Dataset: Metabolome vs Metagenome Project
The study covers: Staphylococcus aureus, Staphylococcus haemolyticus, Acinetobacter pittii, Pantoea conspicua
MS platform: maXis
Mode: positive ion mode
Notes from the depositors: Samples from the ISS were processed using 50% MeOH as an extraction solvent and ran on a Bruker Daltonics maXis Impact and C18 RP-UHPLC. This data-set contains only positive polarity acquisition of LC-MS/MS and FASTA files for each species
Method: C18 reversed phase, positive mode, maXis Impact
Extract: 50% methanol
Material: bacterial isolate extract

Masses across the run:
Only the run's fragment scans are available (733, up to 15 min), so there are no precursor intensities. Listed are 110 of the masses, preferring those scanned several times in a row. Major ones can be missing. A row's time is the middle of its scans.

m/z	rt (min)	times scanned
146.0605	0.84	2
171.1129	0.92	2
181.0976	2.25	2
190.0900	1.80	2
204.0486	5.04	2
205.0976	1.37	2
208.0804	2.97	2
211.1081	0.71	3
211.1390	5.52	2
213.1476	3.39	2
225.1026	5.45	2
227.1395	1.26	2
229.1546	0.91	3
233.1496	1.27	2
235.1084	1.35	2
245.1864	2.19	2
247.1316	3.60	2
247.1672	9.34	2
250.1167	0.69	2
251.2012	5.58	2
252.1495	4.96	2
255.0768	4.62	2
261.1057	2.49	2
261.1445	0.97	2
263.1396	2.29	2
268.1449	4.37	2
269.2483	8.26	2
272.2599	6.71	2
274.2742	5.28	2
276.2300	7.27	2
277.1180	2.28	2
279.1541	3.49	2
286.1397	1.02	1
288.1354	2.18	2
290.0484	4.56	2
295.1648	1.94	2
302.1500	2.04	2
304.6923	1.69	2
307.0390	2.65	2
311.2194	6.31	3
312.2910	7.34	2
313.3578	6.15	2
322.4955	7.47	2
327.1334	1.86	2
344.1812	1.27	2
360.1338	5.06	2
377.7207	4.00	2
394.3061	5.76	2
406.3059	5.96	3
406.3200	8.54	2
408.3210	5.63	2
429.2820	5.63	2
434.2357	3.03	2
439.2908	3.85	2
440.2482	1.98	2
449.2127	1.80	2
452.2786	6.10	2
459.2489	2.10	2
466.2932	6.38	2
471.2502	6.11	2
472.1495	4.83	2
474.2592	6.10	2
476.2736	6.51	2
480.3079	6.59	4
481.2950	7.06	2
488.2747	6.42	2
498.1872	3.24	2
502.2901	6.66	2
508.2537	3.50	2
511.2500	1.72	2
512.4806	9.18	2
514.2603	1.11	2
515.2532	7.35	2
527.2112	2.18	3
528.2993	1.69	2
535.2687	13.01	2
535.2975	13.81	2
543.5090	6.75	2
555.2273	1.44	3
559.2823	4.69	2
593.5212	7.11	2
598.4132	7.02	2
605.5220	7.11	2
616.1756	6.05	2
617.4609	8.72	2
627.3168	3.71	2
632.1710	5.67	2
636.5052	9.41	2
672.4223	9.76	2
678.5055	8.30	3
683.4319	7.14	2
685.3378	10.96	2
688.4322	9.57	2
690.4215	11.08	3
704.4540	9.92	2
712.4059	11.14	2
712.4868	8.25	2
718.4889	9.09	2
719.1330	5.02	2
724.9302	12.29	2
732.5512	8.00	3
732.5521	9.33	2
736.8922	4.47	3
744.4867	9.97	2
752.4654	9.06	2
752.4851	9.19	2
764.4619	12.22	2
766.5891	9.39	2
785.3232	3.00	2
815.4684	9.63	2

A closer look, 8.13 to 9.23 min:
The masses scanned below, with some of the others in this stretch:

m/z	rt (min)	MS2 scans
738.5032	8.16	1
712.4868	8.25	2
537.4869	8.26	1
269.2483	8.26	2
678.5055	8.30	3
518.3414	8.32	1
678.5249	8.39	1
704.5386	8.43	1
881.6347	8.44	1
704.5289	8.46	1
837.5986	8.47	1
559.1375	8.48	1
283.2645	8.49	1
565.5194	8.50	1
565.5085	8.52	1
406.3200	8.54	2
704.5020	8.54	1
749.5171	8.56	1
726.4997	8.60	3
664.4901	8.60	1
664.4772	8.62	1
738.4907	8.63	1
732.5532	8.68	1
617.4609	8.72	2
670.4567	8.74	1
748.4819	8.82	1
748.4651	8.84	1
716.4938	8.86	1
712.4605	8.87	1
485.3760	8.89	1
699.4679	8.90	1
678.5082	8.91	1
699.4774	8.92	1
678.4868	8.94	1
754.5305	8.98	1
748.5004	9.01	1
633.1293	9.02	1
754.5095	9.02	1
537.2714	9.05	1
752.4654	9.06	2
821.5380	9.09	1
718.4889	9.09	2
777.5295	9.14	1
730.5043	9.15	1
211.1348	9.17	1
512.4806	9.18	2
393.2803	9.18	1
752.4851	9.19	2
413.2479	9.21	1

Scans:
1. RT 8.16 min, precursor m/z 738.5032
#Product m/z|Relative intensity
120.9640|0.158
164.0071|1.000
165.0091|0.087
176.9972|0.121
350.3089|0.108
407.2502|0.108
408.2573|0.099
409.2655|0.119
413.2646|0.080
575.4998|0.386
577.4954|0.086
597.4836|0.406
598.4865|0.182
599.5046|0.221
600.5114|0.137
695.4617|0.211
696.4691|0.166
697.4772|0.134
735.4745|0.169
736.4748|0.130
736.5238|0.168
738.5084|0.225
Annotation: Probably PE 34:2, C39H74NO8P, as [M+Na]+.
Peak formulas, by exact mass: 738.5084 = C39H74NNaO8P+ (precursor) | 695.4617 = C37H69NaO8P+ (loss of C2H5N) | 597.4836 = C37H66NaO4+ | 164.0071 = C2H8NNaO4P+

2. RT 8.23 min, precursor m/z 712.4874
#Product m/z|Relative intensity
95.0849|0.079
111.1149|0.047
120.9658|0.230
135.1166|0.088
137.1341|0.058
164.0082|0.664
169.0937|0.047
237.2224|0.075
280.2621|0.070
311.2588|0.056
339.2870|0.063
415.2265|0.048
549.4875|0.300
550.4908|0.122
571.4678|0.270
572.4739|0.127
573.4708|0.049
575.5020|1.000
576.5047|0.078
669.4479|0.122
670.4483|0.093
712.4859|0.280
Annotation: Ion C37H72NNaO8P+, likely [M+Na]+ of C37H72NO8P; structure open. Class: Glycerophospholipids.
Peak formulas, by exact mass: 712.4859 = C37H72NNaO8P+ (precursor) | 669.4479 = C35H67NaO8P+ (loss of C2H5N) | 575.5020 = C35H68NaO4+ | 571.4678 = C35H64NaO4+ | 415.2265 = C21H36O6P+ | 311.2588 = C19H35O3+ | 237.2224 = C16H29O+ | 164.0082 = C2H8NNaO4P+ | 135.1166 = C10H15+ | 95.0849 = C7H11+

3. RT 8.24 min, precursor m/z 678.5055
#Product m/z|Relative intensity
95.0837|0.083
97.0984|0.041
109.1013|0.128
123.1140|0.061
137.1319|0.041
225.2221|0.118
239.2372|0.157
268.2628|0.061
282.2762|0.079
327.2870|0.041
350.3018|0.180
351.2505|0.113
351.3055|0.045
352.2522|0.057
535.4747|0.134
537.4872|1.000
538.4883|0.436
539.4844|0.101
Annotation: [M+H]+ of PE 31:0, C36H72NO8P (rule-based lipid annotation).
Peak formulas, by exact mass: 537.4872 = C34H65O4+ | 535.4747 = C34H63O4+ | 351.2505 = C21H35O4+ | 327.2870 = C20H39O3+ | 268.2628 = C17H34NO+ | 239.2372 = C16H31O+ | 225.2221 = C15H29O+ | 137.1319 = C10H17+ | 109.1013 = C8H13+

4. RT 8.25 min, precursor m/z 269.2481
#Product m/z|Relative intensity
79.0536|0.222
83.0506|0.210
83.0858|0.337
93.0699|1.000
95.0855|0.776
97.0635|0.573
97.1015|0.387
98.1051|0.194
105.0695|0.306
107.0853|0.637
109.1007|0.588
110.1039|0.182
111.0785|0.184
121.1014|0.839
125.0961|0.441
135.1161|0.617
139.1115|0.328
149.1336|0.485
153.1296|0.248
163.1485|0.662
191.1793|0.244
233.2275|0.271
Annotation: Composition C17H33O2+; not identified further.
Peak formulas, by exact mass: 233.2275 = C17H29+ (loss of 2 H2O) | 191.1793 = C14H23+ | 139.1115 = C9H15O+ | 135.1161 = C10H15+ | 125.0961 = C8H13O+ | 121.1014 = C9H13+ | 109.1007 = C8H13+ | 107.0853 = C8H11+ | 105.0695 = C8H9+ | 97.1015 = C7H13+ | 95.0855 = C7H11+ | 93.0699 = C7H9+ | 83.0858 = C6H11+ | 79.0536 = C6H7+

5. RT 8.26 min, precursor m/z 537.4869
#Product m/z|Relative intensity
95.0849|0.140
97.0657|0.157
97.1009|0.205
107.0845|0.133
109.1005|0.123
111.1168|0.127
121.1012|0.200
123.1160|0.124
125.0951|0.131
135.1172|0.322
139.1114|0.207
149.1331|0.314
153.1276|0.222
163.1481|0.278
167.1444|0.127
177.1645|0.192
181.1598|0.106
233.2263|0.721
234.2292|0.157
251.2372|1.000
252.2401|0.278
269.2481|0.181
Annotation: Composition C34H65O4+; not identified further.
Peak formulas, by exact mass: 269.2481 = C17H33O2+ | 251.2372 = C17H31O+ | 233.2263 = C17H29+ | 177.1645 = C13H21+ | 163.1481 = C12H19+ | 153.1276 = C10H17O+ | 149.1331 = C11H17+ | 139.1114 = C9H15O+ | 135.1172 = C10H15+ | 125.0951 = C8H13O+ | 123.1160 = C9H15+ | 121.1012 = C9H13+ | 111.1168 = C8H15+ | 109.1005 = C8H13+ | 107.0845 = C8H11+ | 97.1009 = C7H13+ | 95.0849 = C7H11+

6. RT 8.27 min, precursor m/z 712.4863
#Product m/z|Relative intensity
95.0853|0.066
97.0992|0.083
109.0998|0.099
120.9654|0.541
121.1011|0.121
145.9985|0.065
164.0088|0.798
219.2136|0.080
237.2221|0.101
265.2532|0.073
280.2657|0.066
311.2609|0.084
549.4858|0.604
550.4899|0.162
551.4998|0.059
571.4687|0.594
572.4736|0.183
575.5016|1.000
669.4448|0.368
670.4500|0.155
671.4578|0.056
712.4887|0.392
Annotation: Ion C37H72NNaO8P+, likely [M+Na]+ of C37H72NO8P; structure open. Class: Glycerophospholipids.
Peak formulas, by exact mass: 712.4887 = C37H72NNaO8P+ (precursor) | 671.4578 = C35H69NaO8P+ (loss of C2H3N) | 669.4448 = C35H67NaO8P+ (loss of C2H5N) | 575.5016 = C35H68NaO4+ | 571.4687 = C35H64NaO4+ | 265.2532 = C18H33O+ | 237.2221 = C16H29O+ | 164.0088 = C2H8NNaO4P+ | 145.9985 = C2H6NNaO3P+ | 121.1011 = C9H13+ | 95.0853 = C7H11+

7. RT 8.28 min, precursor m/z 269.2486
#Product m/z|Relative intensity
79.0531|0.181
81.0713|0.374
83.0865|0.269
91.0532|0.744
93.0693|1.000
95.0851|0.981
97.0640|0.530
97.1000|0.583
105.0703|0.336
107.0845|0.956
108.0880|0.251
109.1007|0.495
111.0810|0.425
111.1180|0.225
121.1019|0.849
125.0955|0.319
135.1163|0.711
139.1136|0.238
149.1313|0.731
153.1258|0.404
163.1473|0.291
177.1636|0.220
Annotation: Composition C17H33O2+; not identified further.
Peak formulas, by exact mass: 135.1163 = C10H15+ | 125.0955 = C8H13O+ | 121.1019 = C9H13+ | 111.0810 = C7H11O+ | 109.1007 = C8H13+ | 107.0845 = C8H11+ | 105.0703 = C8H9+ | 97.0640 = C6H9O+ | 95.0851 = C7H11+ | 93.0693 = C7H9+ | 91.0532 = C7H7+ | 79.0531 = C6H7+

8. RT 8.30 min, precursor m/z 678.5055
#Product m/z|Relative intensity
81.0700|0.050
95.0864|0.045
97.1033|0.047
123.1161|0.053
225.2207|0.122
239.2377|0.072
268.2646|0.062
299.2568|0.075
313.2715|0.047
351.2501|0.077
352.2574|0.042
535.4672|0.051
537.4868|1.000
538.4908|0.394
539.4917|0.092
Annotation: Lipid: PE 31:0 (C36H72NO8P, [M+H]+).
Peak formulas, by exact mass: 537.4868 = C34H65O4+ | 313.2715 = C19H37O3+ | 299.2568 = C18H35O3+ | 268.2646 = C17H34NO+ | 239.2377 = C16H31O+ | 225.2207 = C15H29O+ | 123.1161 = C9H15+ | 95.0864 = C7H11+ | 81.0700 = C6H9+

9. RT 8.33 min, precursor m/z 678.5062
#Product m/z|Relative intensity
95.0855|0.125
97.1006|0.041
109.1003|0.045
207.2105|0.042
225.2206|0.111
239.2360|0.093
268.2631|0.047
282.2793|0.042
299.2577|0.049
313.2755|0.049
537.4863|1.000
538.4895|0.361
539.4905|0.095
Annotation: Fragments are those of a phosphatidylethanolamine. Mass fits PE 31:0, C36H72NO8P, as [M+H]+.
Peak formulas, by exact mass: 537.4863 = C34H65O4+ | 299.2577 = C18H35O3+ | 282.2793 = C18H36NO+ | 268.2631 = C17H34NO+ | 239.2360 = C16H31O+ | 225.2206 = C15H29O+ | 207.2105 = C15H27+ | 109.1003 = C8H13+ | 97.1006 = C7H13+ | 95.0855 = C7H11+

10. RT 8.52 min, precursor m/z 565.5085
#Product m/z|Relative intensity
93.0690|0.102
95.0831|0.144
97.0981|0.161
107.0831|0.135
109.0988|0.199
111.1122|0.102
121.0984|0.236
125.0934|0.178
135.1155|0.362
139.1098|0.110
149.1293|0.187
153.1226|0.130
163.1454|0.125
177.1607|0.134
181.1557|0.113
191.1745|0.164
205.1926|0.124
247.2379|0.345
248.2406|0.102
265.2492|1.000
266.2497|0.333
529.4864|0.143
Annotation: Precursor loses 2 H2O to 529.4864. Fragments with one fitting formula: 93.0690 C7H9+. Formula: undetermined. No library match.

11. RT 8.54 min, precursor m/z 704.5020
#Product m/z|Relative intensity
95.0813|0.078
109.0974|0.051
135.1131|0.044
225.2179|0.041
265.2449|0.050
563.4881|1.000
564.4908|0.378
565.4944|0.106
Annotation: Ion formula probably C41H71NO6P+.

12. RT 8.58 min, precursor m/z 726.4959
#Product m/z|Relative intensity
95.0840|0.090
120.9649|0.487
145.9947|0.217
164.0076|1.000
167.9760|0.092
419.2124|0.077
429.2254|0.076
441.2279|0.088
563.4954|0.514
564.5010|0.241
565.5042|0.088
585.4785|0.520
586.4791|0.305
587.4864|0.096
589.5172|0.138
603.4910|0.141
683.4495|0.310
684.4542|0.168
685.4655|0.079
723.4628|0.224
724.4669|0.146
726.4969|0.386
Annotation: Precursor loses C2H8NO4P to 585.4785. Formula: undetermined. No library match.

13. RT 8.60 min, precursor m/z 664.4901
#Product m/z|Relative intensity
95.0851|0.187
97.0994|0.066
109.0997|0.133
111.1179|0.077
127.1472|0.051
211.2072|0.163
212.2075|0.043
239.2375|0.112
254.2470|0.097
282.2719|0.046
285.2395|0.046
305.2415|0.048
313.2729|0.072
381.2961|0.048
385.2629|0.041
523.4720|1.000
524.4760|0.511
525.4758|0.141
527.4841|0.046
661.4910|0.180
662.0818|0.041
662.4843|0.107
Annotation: Fragments are those of a phosphatidylethanolamine. Mass fits PE 30:0, C35H70NO8P, as [M+H]+.
Peak formulas, by exact mass: 523.4720 = C33H63O4+ | 313.2729 = C19H37O3+ | 254.2470 = C16H32NO+ | 239.2375 = C16H31O+ | 127.1472 = C9H19+ | 95.0851 = C7H11+

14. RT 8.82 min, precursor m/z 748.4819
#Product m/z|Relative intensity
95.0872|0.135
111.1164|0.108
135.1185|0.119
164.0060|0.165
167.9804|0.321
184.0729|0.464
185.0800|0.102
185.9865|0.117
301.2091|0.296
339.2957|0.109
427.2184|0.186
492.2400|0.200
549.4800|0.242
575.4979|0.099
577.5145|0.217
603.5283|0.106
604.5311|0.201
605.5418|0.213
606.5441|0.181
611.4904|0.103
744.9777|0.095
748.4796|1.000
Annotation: Fragments with one fitting formula: 111.1164 C8H15+. Formula: undetermined. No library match.

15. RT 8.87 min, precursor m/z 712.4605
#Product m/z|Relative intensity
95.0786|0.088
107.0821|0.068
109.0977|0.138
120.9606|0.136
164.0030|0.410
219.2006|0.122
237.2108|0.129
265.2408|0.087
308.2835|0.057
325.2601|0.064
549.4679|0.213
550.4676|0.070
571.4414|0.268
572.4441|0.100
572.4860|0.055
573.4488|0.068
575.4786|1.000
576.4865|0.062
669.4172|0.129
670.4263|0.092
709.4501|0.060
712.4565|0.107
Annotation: Precursor loses C2H8NO4P to 571.4414. Formula: undetermined. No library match.

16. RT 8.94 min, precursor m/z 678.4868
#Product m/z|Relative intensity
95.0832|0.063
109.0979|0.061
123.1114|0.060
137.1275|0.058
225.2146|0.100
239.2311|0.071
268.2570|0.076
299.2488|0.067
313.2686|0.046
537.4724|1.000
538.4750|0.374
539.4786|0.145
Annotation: Ion formula probably C39H69NO6P+.

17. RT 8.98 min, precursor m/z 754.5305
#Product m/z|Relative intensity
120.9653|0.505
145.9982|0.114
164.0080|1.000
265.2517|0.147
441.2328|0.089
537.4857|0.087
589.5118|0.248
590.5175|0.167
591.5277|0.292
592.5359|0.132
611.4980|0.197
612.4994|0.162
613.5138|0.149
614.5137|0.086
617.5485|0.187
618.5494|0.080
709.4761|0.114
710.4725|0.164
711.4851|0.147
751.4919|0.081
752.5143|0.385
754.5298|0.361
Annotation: Precursor loses C2H8NO4P to 613.5138. Formula: undetermined. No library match.

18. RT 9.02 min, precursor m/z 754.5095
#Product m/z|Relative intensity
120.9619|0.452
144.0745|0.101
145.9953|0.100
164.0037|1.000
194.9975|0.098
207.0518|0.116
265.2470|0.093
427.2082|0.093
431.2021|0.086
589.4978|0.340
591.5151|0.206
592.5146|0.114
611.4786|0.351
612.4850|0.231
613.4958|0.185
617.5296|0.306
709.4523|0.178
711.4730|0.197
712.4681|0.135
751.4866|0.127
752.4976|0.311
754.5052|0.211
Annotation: Precursor loses C2H7N to 709.4523. Formula: undetermined. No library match.

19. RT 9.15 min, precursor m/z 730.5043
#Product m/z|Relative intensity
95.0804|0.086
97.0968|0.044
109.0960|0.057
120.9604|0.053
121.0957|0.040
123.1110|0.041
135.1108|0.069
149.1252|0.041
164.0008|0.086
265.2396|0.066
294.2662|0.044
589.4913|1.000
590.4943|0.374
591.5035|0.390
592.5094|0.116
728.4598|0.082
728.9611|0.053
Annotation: Ion formula probably C39H73NO9P+.

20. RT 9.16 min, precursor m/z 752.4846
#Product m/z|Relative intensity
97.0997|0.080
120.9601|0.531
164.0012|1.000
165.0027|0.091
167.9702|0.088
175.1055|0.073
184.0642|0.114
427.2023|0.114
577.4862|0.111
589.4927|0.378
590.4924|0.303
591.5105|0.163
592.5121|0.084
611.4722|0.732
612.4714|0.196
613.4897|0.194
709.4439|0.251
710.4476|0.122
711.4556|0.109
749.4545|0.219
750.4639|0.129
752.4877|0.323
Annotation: Probably PE 34:3;O, C39H72NO9P, as [M+Na]+. Another ion of the same compound would help confirm this.
Peak formulas, by exact mass: 752.4877 = C39H72NNaO9P+ (precursor) | 709.4439 = C37H67NaO9P+ (loss of C2H5N) | 589.4927 = C34H70O5P+

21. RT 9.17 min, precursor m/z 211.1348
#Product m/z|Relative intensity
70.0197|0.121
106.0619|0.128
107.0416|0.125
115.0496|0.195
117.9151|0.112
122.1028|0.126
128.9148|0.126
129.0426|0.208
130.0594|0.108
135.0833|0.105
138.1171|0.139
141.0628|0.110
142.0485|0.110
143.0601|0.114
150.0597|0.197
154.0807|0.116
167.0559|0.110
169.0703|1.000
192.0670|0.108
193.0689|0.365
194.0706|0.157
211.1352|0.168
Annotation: Formula: undetermined. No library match.

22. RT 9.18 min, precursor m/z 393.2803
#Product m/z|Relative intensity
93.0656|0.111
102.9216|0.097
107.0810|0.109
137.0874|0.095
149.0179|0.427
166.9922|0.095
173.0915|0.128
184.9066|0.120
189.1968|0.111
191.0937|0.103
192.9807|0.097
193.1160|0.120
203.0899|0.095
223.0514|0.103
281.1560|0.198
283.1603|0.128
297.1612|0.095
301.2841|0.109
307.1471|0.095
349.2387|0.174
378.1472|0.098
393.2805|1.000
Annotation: Fragments with one fitting formula: 173.0915 C7H13N2O3+, 107.0810 C3H11N2O2+. Formula: undetermined. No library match.

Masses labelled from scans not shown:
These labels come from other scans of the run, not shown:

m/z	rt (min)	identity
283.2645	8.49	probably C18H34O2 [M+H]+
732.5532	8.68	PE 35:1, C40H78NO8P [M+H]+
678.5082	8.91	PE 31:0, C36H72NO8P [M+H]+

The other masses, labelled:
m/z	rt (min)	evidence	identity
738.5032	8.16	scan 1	likely PE 34:2, C39H74NO8P [M+Na]+
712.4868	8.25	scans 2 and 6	probably C37H72NO8P [M+Na]+
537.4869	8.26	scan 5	C34H65O4+
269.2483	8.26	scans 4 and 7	C17H33O2+
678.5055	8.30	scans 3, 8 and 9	PE 31:0, C36H72NO8P [M+H]+
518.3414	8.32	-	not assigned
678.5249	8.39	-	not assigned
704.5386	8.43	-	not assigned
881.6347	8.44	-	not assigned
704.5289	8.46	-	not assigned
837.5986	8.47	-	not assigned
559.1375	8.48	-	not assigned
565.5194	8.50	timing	probably [2M+H]+ of the molecule that gives 283.2645 (C18H34O2)
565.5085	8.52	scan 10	not assigned
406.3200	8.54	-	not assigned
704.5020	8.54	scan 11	tentatively C41H71NO6P+
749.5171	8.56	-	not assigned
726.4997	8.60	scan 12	not assigned
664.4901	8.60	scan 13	PE 30:0, C35H70NO8P [M+H]+
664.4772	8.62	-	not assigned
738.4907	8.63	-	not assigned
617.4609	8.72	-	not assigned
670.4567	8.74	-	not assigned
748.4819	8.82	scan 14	not assigned
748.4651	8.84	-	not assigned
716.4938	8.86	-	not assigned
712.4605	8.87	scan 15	not assigned
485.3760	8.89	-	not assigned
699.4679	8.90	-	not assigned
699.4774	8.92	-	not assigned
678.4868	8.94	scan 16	tentatively C39H69NO6P+
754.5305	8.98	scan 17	not assigned
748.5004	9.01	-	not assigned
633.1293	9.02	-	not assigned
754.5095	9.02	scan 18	not assigned
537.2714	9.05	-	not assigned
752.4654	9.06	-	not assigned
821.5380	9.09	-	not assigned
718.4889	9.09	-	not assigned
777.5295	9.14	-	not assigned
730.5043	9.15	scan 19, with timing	probably [M+H]+ of the molecule that gives 752.4851 (likely PE 34:3;O)
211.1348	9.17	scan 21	not assigned
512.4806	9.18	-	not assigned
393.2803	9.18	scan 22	not assigned
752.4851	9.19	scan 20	likely PE 34:3;O, C39H72NO9P [M+Na]+
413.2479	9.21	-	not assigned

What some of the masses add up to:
- At 8.49 min, 2 masses probably come from one molecule, C18H34O2: 283.2645 [M+H]+ and 565.5194 [2M+H]+.
- At 9.19 min, 2 masses probably come from one molecule, likely PE 34:3;O (C39H72NO9P): 752.4851 [M+Na]+ and 730.5043 [M+H]+.